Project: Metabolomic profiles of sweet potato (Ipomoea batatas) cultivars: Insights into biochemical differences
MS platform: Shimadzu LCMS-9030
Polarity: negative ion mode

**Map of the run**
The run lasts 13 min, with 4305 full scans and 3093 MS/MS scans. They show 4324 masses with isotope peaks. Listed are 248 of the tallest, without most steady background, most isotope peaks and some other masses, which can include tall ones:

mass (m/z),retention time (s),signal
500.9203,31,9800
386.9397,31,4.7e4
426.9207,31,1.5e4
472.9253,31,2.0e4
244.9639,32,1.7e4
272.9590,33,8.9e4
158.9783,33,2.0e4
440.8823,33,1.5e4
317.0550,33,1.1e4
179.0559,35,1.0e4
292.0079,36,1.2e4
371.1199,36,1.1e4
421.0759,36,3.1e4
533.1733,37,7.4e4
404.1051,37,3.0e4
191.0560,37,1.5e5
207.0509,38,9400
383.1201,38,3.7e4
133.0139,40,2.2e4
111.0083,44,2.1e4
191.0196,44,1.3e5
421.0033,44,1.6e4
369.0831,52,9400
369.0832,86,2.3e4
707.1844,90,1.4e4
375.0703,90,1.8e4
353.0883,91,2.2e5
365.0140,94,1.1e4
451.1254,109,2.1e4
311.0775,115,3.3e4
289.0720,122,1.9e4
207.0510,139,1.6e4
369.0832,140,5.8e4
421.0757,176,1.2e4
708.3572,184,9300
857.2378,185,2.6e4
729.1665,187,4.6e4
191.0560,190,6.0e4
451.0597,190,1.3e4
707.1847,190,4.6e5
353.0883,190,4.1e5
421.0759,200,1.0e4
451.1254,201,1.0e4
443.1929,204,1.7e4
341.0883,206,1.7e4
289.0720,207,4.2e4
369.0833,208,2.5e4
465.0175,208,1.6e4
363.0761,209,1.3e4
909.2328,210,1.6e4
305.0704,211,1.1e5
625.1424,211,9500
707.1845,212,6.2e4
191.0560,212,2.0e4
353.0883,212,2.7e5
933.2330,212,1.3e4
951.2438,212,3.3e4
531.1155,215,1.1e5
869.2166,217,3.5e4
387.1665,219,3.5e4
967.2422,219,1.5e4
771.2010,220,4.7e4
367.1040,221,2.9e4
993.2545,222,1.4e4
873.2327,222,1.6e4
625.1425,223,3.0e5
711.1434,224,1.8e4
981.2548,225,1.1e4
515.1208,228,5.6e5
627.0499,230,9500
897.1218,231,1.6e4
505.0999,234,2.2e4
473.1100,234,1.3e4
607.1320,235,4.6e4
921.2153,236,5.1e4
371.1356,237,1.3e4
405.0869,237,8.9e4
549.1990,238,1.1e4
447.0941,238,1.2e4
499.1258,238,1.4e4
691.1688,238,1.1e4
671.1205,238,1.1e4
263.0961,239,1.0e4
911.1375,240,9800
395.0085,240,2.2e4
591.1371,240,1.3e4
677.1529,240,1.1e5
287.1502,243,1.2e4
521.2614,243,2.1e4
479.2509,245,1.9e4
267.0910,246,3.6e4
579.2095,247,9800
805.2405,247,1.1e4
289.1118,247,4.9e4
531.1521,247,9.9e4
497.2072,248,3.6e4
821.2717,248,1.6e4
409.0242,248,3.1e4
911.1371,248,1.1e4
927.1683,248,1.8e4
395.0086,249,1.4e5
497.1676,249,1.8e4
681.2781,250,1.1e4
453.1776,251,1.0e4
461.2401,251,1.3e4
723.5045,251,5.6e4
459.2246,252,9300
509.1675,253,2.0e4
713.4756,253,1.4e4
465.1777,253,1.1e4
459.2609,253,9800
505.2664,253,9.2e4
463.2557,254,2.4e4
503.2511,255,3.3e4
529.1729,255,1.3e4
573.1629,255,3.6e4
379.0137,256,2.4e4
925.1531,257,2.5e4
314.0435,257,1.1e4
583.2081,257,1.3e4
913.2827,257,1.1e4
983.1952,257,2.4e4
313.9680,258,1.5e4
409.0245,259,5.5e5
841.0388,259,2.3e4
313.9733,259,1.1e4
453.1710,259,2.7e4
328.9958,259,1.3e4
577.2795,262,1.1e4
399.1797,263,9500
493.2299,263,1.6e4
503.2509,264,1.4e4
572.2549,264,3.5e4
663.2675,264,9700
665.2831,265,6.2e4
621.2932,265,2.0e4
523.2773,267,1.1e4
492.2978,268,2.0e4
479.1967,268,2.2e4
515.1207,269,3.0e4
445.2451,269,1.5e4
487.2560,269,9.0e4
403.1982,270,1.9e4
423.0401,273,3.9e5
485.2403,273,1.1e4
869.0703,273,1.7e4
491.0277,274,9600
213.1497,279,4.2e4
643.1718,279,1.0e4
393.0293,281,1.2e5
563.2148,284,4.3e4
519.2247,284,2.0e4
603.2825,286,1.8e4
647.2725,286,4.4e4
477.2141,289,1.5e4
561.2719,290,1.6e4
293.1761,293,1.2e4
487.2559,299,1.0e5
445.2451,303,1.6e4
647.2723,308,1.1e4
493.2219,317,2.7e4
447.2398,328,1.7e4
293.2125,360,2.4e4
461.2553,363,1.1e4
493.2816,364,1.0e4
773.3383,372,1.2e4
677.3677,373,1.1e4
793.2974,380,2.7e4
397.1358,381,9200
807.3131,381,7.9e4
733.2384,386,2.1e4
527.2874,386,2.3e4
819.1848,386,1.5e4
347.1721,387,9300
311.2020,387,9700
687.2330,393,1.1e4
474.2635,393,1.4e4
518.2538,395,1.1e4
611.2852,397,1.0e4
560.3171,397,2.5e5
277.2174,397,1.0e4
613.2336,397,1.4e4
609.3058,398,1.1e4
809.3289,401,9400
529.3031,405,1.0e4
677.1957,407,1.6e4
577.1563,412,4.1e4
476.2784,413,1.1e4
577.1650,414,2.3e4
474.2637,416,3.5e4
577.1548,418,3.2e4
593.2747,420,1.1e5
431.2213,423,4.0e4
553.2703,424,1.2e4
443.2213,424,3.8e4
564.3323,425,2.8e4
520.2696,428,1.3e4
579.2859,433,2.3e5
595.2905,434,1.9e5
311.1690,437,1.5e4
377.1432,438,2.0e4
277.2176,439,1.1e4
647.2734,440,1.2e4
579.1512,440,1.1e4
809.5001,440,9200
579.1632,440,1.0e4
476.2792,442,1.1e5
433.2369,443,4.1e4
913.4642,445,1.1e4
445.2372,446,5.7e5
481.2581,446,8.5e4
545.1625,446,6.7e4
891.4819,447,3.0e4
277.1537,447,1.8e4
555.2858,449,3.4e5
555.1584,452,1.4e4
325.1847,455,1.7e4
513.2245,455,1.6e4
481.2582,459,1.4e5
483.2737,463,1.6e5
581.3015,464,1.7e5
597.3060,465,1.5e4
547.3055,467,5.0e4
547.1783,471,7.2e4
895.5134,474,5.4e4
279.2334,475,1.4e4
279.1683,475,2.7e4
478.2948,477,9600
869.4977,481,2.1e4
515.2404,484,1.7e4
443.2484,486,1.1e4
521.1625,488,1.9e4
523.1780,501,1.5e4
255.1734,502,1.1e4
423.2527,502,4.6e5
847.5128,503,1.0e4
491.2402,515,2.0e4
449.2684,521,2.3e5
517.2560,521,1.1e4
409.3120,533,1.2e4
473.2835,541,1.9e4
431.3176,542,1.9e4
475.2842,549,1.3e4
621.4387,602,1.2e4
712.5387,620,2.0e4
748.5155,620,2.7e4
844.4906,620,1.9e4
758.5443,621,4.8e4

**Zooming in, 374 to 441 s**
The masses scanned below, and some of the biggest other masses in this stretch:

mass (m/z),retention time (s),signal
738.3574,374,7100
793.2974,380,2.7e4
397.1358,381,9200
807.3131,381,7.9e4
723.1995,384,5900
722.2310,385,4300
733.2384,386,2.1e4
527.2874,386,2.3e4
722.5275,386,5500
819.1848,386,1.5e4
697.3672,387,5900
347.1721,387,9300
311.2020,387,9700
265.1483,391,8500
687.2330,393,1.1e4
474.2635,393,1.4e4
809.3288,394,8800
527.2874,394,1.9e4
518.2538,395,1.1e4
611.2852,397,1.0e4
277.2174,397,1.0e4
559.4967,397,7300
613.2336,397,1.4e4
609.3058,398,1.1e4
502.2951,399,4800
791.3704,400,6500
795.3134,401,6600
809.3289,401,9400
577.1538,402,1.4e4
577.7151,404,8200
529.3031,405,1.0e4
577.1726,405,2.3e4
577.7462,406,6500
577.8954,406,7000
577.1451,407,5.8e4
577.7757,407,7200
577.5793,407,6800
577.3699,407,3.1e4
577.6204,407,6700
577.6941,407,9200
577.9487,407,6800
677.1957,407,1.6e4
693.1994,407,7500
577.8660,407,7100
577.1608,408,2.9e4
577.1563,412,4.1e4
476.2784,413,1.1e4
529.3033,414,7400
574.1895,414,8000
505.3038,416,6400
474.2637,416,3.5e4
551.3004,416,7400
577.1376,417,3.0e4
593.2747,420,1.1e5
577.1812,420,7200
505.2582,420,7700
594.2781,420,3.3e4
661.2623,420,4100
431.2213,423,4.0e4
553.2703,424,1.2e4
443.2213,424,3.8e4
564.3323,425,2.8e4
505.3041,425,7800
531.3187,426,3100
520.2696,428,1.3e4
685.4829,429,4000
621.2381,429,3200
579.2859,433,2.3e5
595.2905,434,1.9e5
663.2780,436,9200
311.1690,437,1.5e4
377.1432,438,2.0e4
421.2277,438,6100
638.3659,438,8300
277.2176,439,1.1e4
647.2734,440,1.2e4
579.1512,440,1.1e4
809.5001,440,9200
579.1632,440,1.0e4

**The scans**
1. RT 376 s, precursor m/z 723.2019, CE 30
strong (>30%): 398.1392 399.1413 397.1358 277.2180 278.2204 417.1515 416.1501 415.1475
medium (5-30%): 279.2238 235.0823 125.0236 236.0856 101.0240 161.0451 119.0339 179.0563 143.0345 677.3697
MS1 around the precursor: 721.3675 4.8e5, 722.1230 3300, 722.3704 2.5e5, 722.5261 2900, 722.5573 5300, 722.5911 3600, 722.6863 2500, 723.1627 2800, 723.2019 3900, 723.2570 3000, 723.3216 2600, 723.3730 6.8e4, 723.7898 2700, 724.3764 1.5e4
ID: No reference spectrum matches. No formula scored well. By mass alone: 101.0240 C4H5O3-. The spectrum may be mixed.

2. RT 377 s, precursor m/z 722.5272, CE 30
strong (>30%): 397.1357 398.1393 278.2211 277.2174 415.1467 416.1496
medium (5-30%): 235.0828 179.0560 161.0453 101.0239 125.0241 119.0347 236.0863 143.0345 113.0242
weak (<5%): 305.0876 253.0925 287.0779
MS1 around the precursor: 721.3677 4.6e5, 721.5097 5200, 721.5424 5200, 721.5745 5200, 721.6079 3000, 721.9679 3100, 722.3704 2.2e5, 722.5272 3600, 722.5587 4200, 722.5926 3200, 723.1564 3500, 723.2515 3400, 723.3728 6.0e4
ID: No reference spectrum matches. No formula scored well. By mass alone: 161.0453 C6H9O5-, 125.0241 C6H5O3-, 113.0242 C5H5O3-, 101.0239 C4H5O3-. The spectrum may be mixed.

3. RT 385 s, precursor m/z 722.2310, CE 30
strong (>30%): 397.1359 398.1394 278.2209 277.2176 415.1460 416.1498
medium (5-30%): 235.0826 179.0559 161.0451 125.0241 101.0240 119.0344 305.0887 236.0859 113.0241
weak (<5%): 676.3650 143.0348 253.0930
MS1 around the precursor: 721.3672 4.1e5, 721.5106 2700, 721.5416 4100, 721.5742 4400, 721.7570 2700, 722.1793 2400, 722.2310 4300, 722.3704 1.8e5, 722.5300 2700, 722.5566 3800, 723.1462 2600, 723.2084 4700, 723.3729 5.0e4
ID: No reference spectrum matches. No formula scored well. By mass alone: 125.0241 C6H5O3-, 113.0241 C5H5O3-, 101.0240 C4H5O3-. The spectrum may be mixed.

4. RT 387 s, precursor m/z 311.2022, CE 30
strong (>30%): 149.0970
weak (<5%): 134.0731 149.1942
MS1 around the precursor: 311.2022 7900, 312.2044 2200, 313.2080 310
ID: Ion C21H27O2-, likely [M-H]- of C21H28O2; structure open. Likely class: Benzene and substituted derivatives.
Peak formulas, by exact mass: 149.0970 C10H13O-
Ranked candidates for C21H28O2 [M-H]-: 0.13 2-[(3,5-diethyl-2-hydroxyphenyl)methyl]-4,6-diethylphenol, CCc1cc(CC)c(O)c(Cc2cc(CC)cc(CC)c2O)c1; 0.06 4-tert-butyl-2-[(5-tert-butyl-2-hydroxyphenyl)methyl]phenol, CC(C)(C)c1ccc(O)c(Cc2cc(C(C)(C)C)ccc2O)c1; 0.05 Cc1ccc(C(C)C)c(O)c1Cc1c(C)ccc(C(C)C)c1O; 0.76 something else

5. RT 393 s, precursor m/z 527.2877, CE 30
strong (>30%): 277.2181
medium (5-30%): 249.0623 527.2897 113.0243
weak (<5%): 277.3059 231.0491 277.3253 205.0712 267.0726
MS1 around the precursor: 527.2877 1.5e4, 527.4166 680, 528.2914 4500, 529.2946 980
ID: Ion C27H43O10-, likely [M-H]- of C27H44O10; structure open.

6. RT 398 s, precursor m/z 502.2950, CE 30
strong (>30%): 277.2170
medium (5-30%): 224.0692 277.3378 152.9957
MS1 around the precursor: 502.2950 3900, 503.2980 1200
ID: Ion C25H45NO7P-, likely [M-H]- of C25H46NO7P; structure open.
Peak formulas, by exact mass: 277.2170 C18H29O2-; 224.0692 C7H15NO5P-; 152.9957 C3H6O5P-
Ranked candidates for C25H46NO7P [M-H]-: 0.43 CCC=CCC=CCC=CCCCCCCCC(=O)OCC(O)COP(=O)(O)OCCN(C)C; 0.57 something else

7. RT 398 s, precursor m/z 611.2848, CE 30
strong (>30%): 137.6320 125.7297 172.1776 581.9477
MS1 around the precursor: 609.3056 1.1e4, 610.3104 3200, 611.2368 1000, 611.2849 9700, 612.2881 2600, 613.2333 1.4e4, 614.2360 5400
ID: Ion formula C27H48O13P-; adduct and structure open. This ion alone may not settle the call. Much of the strong signal is not assigned to this ion.

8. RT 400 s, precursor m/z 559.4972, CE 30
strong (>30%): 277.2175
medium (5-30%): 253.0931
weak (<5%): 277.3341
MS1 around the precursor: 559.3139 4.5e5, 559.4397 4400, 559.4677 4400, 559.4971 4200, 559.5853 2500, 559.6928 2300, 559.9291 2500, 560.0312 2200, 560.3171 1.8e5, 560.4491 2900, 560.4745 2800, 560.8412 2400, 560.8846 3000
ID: Likely multiply charged ion. This ion alone may not settle the call. The spectrum may be mixed.

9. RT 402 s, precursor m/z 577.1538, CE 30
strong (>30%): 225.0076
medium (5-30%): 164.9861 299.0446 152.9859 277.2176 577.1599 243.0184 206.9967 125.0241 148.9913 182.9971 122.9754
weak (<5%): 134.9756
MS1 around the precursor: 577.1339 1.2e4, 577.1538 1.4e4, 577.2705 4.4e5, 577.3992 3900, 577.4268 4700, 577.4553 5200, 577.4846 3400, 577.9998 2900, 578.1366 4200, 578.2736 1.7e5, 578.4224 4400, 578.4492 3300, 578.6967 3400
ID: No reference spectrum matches. Ranked ion formulas (unconfirmed): C31H29O9S-, score 0.43. By mass alone: 125.0241 C6H5O3-. The spectrum may be mixed.

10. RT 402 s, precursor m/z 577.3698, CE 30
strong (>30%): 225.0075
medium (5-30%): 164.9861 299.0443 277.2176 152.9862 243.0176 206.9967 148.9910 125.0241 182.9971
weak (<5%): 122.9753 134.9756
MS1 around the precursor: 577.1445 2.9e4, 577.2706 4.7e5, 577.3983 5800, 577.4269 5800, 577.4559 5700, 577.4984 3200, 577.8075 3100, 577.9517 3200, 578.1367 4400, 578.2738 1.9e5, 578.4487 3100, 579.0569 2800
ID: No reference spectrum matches. Ranked ion formulas (unconfirmed): C24H59N4O5P2S-, score 0.42. By mass alone: 125.0241 C6H5O3-. The spectrum may be mixed.

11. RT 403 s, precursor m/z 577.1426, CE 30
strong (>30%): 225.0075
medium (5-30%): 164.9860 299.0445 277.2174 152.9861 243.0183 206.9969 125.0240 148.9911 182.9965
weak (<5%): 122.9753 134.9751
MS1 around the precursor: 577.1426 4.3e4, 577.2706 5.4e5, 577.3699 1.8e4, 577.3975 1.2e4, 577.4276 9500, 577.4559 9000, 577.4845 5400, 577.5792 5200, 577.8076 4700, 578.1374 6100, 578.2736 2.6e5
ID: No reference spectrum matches. Ranked ion formulas (unconfirmed): C24H33O12S2-, score 0.86. The first would be C24H34O12S2 as [M-H]-. Under C24H33O12S2-: fragments: 299.0445 C9H15O9S-, 277.2174 C18H29O2-, 243.0183 C6H11O8S-, 225.0075 C6H9O7S-, 206.9969 C6H7O6S-, 182.9965 C4H7O6S-, 164.9860 C4H5O5S-, 152.9861 C3H5O5S-, 148.9911 C4H5O4S-, 125.0240 C6H5O3-, 122.9753 C2H3O4S-. The spectrum may be mixed.

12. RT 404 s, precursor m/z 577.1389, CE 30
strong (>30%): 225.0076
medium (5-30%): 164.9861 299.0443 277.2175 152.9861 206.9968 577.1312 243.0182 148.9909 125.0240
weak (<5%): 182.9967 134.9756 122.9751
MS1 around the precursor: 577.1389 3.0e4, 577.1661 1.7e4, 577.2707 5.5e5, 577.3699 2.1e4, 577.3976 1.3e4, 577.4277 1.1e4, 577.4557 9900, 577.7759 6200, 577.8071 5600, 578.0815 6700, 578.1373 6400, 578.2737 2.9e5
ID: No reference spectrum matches. Ranked ion formulas (unconfirmed): C27H29O12S-, score 0.86. The first would be C27H30O12S as [M-H]-. Under C27H29O12S-: fragments: 299.0443 C9H15O9S-, 243.0182 C6H11O8S-, 225.0076 C6H9O7S-, 206.9968 C6H7O6S-, 182.9967 C4H7O6S-, 164.9861 C4H5O5S-, 152.9861 C3H5O5S-, 148.9909 C4H5O4S-, 125.0240 C6H5O3-. The spectrum may be mixed.

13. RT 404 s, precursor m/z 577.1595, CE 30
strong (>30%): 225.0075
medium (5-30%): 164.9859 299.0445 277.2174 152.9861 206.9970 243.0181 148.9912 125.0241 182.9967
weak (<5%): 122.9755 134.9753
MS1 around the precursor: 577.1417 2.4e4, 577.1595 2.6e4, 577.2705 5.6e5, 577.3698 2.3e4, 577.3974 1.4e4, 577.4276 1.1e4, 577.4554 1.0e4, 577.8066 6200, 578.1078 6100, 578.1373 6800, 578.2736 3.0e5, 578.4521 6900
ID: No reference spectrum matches. Ranked ion formulas (unconfirmed): C24H33O14S-, score 0.68. The first would be C24H34O14S as [M-H]-. Under C24H33O14S-: assigned ions: 299.0445 C9H15O9S-, 277.2174 C18H29O2-, 243.0181 C6H11O8S-, 225.0075 C6H9O7S-, 206.9970 C6H7O6S-, 182.9967 C4H7O6S-, 164.9859 C4H5O5S-, 152.9861 C3H5O5S-, 148.9912 C4H5O4S-, 125.0241 C6H5O3-, 122.9755 C2H3O4S-. The spectrum may be mixed.

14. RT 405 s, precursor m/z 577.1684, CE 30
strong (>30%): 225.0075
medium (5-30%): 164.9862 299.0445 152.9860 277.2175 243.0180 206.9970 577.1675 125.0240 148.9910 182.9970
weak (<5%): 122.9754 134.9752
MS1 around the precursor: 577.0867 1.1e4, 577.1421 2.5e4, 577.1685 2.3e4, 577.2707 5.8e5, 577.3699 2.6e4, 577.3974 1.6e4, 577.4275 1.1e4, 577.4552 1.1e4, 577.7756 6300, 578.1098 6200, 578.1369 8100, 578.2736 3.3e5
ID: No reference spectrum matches. Ranked ion formulas (unconfirmed): C18H35N4O13P2-, score 0.26. By mass alone: 125.0240 C6H5O3-. The spectrum may be mixed.

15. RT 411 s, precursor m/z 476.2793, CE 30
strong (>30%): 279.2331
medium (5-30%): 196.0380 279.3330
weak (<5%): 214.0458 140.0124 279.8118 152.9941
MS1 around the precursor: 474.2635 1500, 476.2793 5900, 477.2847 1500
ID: [M-H]- of LPE 18:2, C23H44NO7P (rule-based lipid annotation).
Peak formulas, by exact mass: 279.2331 C18H31O2-; 196.0380 C5H11NO5P-

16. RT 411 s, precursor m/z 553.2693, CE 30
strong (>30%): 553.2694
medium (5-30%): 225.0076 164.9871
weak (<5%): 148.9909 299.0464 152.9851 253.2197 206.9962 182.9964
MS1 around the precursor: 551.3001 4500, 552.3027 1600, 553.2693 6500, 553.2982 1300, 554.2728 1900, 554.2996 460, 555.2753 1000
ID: Ion C25H45O11S-, likely [M-H]- of C25H46O11S; structure open. Likely class: Glycerolipids.
Peak formulas, by exact mass: 553.2694 C25H45O11S- (precursor); 225.0076 C6H9O7S-; 206.9962 C6H7O6S-; 182.9964 C4H7O6S-; 152.9851 C3H5O5S-; 148.9909 C4H5O4S-

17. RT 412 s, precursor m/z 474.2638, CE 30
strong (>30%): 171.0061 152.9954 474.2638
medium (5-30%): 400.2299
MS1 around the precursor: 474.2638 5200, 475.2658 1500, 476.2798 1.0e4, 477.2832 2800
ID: Ion formula probably C23H41NO7P-. Likely class: Glycerophospholipids.
Peak formulas, by exact mass: 474.2638 C23H41NO7P- (precursor); 171.0061 C3H8O6P-; 152.9954 C3H6O5P-

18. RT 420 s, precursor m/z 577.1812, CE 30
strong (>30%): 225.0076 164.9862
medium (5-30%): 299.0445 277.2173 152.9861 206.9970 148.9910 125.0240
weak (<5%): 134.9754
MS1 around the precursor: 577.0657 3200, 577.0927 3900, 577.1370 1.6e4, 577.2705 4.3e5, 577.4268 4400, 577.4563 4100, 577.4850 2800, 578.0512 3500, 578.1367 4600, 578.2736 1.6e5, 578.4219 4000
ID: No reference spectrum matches. Ranked ion formulas (unconfirmed): C23H34N2O13P-, score 0.12. By mass alone: 125.0240 C6H5O3-. The spectrum may be mixed.

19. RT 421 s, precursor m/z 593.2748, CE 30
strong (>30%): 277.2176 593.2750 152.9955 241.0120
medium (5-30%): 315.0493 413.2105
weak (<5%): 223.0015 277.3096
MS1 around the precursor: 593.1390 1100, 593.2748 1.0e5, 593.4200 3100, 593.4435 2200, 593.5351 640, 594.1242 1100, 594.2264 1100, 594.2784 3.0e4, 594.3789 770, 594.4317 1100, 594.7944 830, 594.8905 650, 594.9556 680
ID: lysophosphatidylinositol; LPI 18:3; C27H47O12P; [M-H]-.
Peak formulas, by exact mass: 593.2750 C27H46O12P- (precursor); 413.2105 C21H34O6P-; 277.2176 C18H29O2-; 241.0120 C6H10O8P-; 152.9955 C3H6O5P-

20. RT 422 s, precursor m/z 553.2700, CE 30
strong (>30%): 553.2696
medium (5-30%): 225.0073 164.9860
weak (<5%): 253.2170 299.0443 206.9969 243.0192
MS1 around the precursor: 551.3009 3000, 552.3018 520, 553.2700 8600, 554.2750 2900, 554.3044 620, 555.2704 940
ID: Ion formula C25H45O11S-; adduct and structure open. Likely class: Glycerolipids.
Peak formulas, by exact mass: 553.2696 C25H45O11S- (precursor); 299.0443 C9H15O9S-; 253.2170 C16H29O2-; 225.0073 C6H9O7S-; 206.9969 C6H7O6S-; 164.9860 C4H5O5S-

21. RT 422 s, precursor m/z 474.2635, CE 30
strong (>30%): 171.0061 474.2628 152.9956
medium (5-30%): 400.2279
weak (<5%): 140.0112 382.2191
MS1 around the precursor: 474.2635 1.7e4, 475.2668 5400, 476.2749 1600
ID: Ion formula probably C23H41NO7P-. Likely class: Glycerophospholipids.
Peak formulas, by exact mass: 474.2628 C23H41NO7P- (precursor); 171.0061 C3H8O6P-; 152.9956 C3H6O5P-

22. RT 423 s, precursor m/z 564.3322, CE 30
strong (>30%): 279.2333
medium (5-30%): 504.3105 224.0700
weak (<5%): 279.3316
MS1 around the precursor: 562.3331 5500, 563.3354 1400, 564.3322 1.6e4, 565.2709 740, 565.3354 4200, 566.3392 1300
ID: lysophosphatidylcholine; LPC 18:2; C26H50NO7P; [M+HCOO]-.
Peak formulas, by exact mass: 504.3105 C25H47NO7P-; 279.2333 C18H31O2-

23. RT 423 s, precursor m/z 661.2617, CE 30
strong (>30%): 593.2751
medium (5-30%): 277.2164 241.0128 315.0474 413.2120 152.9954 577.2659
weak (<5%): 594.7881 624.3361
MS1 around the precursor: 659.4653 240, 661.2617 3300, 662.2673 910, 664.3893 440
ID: Elutes with scan 19, and together they fit one molecule, C27H47O12P, as [M-H]- there and [M-H+HCOONa]- here. The ion is then C28H47NaO14P-.

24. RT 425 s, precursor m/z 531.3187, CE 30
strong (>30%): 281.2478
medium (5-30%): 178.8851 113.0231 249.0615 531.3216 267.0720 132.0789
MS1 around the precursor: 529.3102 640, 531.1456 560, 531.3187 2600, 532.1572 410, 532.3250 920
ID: Ion formula probably C27H47O10-.
Peak formulas, by exact mass: 531.3216 C27H47O10- (precursor); 281.2478 C18H33O2-; 267.0720 C9H15O9-; 249.0615 C9H13O8-

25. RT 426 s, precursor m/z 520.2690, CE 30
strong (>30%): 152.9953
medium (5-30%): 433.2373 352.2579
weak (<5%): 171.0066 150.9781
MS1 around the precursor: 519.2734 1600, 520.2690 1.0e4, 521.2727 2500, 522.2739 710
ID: Ion formula C24H43NO9P-; adduct and structure open. Likely class: Glycerophospholipids.
Peak formulas, by exact mass: 171.0066 C3H8O6P-; 152.9953 C3H6O5P-

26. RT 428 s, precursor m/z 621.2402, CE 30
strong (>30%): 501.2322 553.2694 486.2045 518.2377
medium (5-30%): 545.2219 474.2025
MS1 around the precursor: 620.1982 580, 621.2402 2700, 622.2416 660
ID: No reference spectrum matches. Ranked ion formulas (unconfirmed): C35H36F3N2O3S-, score 0.23.

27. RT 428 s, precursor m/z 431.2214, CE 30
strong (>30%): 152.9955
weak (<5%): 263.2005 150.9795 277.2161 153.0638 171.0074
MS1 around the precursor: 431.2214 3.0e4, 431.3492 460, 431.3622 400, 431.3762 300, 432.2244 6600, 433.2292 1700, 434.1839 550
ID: Ion C21H36O7P-, likely [M-H]- of C21H37O7P; structure open. Likely class: Glycerophospholipids.
Peak formulas, by exact mass: 263.2005 C17H27O2-; 152.9955 C3H6O5P-

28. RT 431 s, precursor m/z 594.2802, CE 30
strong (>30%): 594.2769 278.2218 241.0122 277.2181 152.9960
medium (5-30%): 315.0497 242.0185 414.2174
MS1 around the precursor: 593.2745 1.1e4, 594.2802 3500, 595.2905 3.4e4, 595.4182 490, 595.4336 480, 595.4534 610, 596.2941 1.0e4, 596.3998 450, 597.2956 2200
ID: Ion formula probably C27H46O12P-. The selected precursor is its M+1 isotope peak.

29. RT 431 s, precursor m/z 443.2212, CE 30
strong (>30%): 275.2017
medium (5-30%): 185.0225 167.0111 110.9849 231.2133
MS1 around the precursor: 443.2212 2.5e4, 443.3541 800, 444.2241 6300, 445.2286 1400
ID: Ion formula C22H36O7P-; adduct and structure open. Likely class: Glycerophospholipids.
Peak formulas, by exact mass: 275.2017 C18H27O2-; 185.0225 C4H10O6P-; 167.0111 C4H8O5P-; 110.9849 CH4O4P-

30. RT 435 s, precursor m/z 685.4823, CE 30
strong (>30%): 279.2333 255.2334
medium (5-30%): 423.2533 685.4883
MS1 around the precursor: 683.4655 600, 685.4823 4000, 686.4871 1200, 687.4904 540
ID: Ion C38H70O8P-, likely [M-H]- of C38H71O8P; structure open. Likely class: Glycerophospholipids.
Peak formulas, by exact mass: 685.4883 C38H70O8P- (precursor); 279.2333 C18H31O2-; 255.2334 C16H31O2-
Ranked candidates for C38H71O8P [M-H]-: 0.13 CCCCCC=CCC=CCCCCCCCC(=O)OCC(COP(=O)(O)OC)OC(=O)CCCCCCCCCCCCCCC (in silico); 0.11 CCCCCCC=CCCCCCCCC(=O)OCC(COP(=O)(O)OC)OC(=O)CCCCCCCC=CCCCCCCCC; 0.04 CCCCCCCC=CCCCCCCCC(=O)OCC(COP(=O)(O)OC)OC(=O)CCCCCCCC=CCCCCCCC; 0.72 something else

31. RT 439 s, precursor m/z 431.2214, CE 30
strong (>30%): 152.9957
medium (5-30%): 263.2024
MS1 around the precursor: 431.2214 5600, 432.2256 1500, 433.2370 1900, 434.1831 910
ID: Ion C21H36O7P-, likely [M-H]- of C21H37O7P; structure open. Likely class: Glycerophospholipids.
Peak formulas, by exact mass: 152.9957 C3H6O5P-

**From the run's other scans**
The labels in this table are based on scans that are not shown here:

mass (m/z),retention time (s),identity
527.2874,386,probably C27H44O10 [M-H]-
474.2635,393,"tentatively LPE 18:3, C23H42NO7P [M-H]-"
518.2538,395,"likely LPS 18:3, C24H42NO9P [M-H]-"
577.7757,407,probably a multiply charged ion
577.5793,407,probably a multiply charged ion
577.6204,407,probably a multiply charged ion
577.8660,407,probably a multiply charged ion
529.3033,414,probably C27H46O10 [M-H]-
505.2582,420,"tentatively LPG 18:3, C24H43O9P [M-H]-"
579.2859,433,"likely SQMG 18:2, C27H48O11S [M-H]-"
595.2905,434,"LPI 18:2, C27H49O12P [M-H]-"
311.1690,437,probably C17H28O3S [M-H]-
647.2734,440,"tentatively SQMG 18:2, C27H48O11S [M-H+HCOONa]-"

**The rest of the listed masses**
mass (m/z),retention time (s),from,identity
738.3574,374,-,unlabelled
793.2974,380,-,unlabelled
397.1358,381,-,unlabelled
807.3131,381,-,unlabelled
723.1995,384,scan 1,unlabelled
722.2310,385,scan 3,unlabelled
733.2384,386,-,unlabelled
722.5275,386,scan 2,unlabelled
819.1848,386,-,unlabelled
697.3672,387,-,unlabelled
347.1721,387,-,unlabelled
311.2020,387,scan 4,probably C21H28O2 [M-H]-
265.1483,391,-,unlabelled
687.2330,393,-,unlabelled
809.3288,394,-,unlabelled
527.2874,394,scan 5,probably C27H44O10 [M-H]-
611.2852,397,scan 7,probably C27H48O13P- (the spectrum may be mixed)
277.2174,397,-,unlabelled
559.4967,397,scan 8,probably a multiply charged ion
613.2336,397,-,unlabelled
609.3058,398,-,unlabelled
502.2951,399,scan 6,probably C25H46NO7P [M-H]-
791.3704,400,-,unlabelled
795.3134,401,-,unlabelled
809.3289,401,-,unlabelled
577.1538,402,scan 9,unlabelled
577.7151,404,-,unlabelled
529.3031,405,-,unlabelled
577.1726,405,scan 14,unlabelled
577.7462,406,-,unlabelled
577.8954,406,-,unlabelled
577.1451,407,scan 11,unlabelled
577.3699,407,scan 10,unlabelled
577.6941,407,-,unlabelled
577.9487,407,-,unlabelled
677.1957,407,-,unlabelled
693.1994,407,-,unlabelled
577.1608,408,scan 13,unlabelled
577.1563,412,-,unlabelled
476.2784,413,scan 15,"LPE 18:2, C23H44NO7P [M-H]-"
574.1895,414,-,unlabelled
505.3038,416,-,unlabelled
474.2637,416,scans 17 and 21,tentatively C23H41NO7P-
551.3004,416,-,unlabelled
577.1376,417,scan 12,unlabelled
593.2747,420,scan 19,"LPI 18:3, C27H47O12P [M-H]-"
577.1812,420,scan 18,unlabelled
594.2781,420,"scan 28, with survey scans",probably an isotope peak of 593.2747
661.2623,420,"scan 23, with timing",probably [M-H+HCOONa]- of the molecule that gives 593.2747 (LPI 18:3)
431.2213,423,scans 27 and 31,probably C21H37O7P [M-H]-
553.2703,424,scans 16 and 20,probably C25H46O11S [M-H]-
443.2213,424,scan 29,C22H36O7P-
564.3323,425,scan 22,"LPC 18:2, C26H50NO7P [M+HCOO]-"
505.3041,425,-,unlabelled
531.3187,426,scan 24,tentatively C27H47O10-
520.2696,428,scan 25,C24H43NO9P-
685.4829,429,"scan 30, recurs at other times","probably C38H71O8P [M-H]- (perhaps background, or a peak's tail)"
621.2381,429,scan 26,unlabelled
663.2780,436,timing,probably [M-H+HCOONa]- of the molecule that gives 595.2905 (LPI 18:2)
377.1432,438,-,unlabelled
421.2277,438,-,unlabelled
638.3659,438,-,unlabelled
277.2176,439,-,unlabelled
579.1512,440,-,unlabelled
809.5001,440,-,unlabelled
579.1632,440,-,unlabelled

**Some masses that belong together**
- At 420 s, 2 masses probably come from one molecule, LPI 18:3 (C27H47O12P): 593.2747 [M-H]- and 661.2623 [M-H+HCOONa]-.
- At 434 s, 2 masses probably come from one molecule, LPI 18:2 (C27H49O12P): 595.2905 [M-H]- and 663.2780 [M-H+HCOONa]-.